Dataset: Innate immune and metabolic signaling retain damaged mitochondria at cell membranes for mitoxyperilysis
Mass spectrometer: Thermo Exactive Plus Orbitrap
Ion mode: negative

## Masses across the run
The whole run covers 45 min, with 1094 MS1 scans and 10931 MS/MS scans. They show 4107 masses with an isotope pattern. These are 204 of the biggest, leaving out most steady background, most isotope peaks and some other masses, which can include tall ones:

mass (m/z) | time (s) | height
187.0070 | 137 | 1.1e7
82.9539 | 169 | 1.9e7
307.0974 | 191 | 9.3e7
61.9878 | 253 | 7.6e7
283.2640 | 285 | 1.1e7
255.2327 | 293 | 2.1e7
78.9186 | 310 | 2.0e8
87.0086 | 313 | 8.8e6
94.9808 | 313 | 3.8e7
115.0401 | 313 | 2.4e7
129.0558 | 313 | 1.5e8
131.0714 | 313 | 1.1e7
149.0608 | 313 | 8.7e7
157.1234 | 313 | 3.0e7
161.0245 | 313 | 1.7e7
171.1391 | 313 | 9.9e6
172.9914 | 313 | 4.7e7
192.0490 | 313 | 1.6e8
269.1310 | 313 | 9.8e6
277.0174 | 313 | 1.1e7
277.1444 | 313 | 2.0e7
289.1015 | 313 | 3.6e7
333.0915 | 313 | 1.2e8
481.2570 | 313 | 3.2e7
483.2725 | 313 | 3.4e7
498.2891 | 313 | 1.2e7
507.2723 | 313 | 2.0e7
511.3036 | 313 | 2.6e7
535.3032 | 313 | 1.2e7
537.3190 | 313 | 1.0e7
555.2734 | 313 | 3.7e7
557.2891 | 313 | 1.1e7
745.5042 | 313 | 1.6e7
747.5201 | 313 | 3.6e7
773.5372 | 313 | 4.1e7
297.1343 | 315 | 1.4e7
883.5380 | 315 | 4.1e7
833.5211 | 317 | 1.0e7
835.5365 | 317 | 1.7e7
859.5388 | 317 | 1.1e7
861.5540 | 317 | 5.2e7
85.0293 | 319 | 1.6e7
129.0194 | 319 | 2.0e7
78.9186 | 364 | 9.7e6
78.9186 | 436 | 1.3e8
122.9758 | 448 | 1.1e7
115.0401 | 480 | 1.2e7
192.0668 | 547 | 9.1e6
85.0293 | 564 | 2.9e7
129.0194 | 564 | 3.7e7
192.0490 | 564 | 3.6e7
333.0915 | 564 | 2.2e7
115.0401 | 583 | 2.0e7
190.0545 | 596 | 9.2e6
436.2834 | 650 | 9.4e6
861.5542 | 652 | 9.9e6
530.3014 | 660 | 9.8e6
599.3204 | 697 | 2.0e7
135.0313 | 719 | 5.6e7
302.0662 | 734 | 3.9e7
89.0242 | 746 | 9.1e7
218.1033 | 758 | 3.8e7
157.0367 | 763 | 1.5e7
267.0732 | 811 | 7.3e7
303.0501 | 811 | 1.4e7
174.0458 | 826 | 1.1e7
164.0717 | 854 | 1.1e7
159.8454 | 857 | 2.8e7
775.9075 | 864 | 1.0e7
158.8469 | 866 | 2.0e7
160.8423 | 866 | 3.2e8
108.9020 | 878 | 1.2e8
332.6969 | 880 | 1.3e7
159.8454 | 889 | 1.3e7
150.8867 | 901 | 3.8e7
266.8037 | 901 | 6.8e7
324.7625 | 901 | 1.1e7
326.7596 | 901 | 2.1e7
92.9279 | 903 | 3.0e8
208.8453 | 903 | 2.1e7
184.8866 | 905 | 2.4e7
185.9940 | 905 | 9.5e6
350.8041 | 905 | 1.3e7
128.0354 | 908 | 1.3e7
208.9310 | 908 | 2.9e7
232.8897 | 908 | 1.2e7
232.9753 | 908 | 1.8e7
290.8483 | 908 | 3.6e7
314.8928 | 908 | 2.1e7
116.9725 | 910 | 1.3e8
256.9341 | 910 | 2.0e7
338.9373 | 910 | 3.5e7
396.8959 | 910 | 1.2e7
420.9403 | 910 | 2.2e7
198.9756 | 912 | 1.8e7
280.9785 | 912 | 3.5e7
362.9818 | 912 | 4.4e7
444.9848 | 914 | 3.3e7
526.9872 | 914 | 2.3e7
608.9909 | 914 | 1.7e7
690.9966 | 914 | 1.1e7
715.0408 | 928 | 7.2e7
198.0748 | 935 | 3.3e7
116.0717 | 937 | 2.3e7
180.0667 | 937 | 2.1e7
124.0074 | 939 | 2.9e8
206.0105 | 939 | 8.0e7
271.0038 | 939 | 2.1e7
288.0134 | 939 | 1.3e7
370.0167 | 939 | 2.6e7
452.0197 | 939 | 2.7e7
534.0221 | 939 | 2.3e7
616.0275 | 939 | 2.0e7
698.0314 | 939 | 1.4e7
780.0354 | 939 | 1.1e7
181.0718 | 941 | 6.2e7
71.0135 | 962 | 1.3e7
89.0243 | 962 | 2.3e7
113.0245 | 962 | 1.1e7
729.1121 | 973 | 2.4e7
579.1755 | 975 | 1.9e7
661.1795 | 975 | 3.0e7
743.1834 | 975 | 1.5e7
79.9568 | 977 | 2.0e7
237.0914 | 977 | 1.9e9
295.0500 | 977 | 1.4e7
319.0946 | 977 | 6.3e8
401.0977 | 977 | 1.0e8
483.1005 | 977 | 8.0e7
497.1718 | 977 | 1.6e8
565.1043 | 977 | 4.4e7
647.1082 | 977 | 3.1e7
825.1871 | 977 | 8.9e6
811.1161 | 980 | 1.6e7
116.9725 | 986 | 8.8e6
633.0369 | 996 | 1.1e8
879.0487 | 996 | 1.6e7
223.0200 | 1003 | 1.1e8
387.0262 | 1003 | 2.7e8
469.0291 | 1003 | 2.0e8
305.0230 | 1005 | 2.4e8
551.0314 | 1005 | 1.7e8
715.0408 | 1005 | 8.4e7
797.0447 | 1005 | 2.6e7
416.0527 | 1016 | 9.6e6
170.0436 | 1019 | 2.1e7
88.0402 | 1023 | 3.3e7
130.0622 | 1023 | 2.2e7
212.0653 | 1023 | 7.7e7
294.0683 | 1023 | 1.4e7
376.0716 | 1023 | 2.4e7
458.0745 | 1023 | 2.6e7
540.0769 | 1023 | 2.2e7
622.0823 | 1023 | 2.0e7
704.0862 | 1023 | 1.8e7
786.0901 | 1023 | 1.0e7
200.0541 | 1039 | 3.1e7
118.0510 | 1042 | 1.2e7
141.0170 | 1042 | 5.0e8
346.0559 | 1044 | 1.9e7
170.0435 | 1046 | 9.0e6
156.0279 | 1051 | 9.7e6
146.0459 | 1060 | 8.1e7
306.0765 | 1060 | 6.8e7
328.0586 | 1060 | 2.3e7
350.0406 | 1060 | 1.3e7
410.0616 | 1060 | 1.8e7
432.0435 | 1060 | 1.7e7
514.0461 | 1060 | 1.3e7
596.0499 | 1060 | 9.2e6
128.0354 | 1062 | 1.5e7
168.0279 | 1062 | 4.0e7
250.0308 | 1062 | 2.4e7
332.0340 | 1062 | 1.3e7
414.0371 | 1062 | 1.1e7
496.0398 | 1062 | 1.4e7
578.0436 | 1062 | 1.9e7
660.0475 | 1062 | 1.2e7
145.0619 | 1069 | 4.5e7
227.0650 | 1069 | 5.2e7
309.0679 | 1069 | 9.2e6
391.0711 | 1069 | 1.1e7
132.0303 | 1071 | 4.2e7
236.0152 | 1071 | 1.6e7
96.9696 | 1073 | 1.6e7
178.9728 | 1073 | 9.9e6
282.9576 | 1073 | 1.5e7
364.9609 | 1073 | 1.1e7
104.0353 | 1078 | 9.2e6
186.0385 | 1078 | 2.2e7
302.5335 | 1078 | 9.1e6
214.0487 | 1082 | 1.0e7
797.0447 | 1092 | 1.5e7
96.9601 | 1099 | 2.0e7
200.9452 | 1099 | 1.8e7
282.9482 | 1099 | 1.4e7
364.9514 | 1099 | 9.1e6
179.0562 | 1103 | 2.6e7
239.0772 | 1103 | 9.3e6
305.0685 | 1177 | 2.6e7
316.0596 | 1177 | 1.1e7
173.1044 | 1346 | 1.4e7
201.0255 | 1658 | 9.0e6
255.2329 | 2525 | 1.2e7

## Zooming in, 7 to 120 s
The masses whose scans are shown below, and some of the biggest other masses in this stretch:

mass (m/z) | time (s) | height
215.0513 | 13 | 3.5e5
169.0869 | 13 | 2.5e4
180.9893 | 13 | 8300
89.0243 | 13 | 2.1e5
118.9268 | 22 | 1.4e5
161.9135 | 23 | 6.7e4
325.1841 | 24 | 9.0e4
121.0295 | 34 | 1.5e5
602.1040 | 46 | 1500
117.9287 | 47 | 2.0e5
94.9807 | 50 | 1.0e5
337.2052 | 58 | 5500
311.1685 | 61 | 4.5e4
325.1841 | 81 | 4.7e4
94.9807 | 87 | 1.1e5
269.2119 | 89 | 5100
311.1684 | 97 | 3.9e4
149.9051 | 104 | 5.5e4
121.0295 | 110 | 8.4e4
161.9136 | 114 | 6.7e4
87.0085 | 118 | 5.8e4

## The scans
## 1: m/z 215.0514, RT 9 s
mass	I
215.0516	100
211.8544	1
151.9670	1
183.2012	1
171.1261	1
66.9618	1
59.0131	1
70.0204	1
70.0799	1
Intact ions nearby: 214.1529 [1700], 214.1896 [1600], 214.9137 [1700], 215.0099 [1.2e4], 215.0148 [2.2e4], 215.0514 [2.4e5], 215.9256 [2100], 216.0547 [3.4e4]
Likely inorganic or metal-containing ion. This scan alone may not settle the call. (p = 0.78)

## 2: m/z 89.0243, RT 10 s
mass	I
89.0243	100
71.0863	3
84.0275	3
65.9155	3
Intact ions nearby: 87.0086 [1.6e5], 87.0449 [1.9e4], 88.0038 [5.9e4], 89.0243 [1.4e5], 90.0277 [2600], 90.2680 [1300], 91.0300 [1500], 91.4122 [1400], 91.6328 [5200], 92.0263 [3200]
Ion formula probably C3H5O3-. This scan alone may not settle the call.

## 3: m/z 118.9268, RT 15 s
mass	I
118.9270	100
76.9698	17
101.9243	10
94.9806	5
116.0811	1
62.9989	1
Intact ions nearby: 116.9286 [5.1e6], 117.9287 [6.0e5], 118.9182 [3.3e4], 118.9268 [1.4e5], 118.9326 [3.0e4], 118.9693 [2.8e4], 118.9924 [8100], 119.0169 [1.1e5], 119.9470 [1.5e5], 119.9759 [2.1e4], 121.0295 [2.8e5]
Likely inorganic or metal-containing ion. (p = 0.80) The spectrum may be mixed.

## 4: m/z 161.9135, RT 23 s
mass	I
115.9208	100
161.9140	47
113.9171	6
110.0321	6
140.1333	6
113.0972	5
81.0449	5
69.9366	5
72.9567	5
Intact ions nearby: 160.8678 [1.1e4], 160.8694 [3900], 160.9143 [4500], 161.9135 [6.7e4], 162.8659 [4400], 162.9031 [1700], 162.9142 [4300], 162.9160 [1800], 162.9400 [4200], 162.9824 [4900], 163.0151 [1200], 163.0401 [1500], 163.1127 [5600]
Likely inorganic or metal-containing ion. (p = 0.65)

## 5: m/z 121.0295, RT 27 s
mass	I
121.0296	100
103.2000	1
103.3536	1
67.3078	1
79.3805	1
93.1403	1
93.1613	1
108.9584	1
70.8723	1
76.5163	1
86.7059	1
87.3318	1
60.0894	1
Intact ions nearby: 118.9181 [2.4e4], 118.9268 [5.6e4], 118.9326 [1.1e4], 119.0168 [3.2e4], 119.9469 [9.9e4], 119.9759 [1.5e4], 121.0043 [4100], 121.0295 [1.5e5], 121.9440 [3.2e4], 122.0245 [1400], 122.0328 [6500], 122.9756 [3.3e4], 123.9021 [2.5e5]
Ion formula probably C7H5O2-. This scan alone may not settle the call.

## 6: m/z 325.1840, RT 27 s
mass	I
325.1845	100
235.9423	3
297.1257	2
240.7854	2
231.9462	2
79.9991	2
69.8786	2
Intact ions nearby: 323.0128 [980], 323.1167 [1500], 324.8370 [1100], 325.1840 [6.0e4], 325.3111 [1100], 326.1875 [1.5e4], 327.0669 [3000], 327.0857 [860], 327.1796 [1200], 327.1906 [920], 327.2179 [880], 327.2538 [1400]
Ion formula probably C18H29O3S-. This scan alone may not settle the call.

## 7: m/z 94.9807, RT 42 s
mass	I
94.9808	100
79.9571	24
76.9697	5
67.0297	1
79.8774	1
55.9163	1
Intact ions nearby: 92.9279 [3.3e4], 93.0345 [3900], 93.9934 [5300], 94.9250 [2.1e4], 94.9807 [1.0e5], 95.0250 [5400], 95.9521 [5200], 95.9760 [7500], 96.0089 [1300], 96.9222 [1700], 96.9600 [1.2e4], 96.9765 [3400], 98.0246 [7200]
[M-H]- of CH4O3S; best candidate, uncertain: Methanesulfonic acid, CS(=O)(=O)O. (p = 0.67).
Candidates for CH4O3S [M-H]-, with the chance of each: Methanesulfonic acid, CS(=O)(=O)O, p=0.67; O=[SH](O)=CO, p=0.03; not listed, p=0.30
Peaks: 76.9697: CHO2S- (loss of H2O); 94.9808: precursor

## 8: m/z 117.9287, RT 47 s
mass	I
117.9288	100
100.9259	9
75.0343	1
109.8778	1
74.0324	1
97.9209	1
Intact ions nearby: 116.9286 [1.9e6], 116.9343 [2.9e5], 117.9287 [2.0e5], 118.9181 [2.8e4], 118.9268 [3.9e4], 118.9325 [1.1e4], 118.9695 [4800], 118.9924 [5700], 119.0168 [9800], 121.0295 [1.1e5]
Likely inorganic or metal-containing ion. (p = 0.65)

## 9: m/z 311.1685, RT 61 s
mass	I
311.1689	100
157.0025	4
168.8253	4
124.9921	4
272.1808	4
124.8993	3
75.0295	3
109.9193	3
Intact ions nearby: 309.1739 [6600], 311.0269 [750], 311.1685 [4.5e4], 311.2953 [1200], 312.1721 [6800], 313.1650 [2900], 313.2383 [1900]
Ion formula probably C17H27O3S-. This scan alone may not settle the call.

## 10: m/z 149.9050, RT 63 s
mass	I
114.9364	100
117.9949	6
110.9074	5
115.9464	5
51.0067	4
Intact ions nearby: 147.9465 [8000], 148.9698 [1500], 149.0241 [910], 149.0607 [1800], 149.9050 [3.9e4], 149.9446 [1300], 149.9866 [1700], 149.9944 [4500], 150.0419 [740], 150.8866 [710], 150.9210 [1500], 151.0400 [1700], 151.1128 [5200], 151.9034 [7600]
Likely inorganic or metal-containing ion. (p = 0.65)

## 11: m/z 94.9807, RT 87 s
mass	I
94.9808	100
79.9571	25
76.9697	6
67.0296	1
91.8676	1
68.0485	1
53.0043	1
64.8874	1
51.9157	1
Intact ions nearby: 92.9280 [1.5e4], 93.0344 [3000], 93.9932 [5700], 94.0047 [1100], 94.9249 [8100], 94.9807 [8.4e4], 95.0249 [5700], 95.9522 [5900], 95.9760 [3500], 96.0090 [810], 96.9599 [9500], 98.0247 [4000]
[M-H]- of CH4O3S; best candidate, uncertain: Methanesulfonic acid, CS(=O)(=O)O. (p = 0.67).
Candidates for CH4O3S [M-H]-, with the chance of each: Methanesulfonic acid, CS(=O)(=O)O, p=0.67; O=[SH](O)=CO, p=0.03; not listed, p=0.30
Peaks: 76.9697: CHO2S- (loss of H2O); 94.9808: precursor

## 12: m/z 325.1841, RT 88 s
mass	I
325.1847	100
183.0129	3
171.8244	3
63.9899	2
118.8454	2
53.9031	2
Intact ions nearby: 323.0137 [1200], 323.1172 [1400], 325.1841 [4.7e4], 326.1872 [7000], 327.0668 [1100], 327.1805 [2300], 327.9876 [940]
Ion formula probably C18H29O3S-.

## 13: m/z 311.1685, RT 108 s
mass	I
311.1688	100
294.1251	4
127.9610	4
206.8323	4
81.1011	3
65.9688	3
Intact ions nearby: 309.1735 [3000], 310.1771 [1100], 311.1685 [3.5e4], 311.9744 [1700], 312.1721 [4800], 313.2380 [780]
Ion formula probably C17H27O3S-. This scan alone may not settle the call.

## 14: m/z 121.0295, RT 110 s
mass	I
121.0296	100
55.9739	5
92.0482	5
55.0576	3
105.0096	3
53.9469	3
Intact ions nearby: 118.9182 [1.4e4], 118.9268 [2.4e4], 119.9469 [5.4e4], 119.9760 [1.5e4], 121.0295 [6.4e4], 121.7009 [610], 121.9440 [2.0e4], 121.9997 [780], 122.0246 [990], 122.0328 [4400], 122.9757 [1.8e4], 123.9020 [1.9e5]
Ion formula probably C7H5O2-.

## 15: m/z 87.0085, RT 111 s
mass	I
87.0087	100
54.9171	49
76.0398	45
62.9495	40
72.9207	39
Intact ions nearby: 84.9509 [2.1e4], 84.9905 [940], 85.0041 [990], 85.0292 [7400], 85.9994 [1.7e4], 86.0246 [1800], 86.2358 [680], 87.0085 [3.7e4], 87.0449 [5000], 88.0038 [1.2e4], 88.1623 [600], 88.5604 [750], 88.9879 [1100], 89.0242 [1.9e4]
Likely inorganic or metal-containing ion. (p = 0.65)

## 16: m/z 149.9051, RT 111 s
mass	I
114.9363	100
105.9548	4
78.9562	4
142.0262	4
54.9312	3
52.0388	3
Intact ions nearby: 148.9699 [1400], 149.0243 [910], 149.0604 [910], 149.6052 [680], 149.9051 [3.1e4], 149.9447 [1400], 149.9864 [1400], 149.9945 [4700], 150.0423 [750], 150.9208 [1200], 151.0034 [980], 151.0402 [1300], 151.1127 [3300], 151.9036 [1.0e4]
Likely inorganic or metal-containing ion. (p = 0.65)

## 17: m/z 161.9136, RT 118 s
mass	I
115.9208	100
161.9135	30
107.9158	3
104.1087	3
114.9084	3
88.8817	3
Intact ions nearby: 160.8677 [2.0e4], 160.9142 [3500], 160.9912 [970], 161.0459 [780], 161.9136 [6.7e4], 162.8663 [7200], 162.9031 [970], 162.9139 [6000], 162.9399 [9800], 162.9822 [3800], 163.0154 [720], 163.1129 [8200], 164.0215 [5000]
Likely inorganic or metal-containing ion. (p = 0.65)

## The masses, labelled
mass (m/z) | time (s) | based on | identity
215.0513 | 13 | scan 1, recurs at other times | probably an inorganic or metal-containing ion (perhaps background, or a peak's tail)
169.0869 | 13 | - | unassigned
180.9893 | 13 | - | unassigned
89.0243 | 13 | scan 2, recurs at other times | tentatively C3H5O3- (perhaps background, or a peak's tail)
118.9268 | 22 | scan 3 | probably an inorganic or metal-containing ion
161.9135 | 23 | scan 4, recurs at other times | probably an inorganic or metal-containing ion (perhaps background, or a peak's tail)
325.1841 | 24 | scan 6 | tentatively C18H29O3S-
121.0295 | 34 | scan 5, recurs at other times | tentatively C7H5O2- (perhaps background, or a peak's tail)
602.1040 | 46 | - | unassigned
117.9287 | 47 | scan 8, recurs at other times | probably an inorganic or metal-containing ion (perhaps background, or a peak's tail)
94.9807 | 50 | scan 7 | tentatively Methanesulfonic acid, CH4O3S [M-H]-, usually a lab contaminant
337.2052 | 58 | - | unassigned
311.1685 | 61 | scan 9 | tentatively C17H27O3S-
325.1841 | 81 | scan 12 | tentatively C18H29O3S-
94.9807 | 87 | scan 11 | tentatively Methanesulfonic acid, CH4O3S [M-H]-, usually a lab contaminant
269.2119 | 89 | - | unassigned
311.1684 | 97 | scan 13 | tentatively C17H27O3S-
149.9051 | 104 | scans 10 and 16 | probably an inorganic or metal-containing ion
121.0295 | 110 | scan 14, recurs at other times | tentatively C7H5O2- (perhaps background, or a peak's tail)
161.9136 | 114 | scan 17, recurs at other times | probably an inorganic or metal-containing ion (perhaps background, or a peak's tail)
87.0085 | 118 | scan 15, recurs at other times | probably an inorganic or metal-containing ion (perhaps background, or a peak's tail)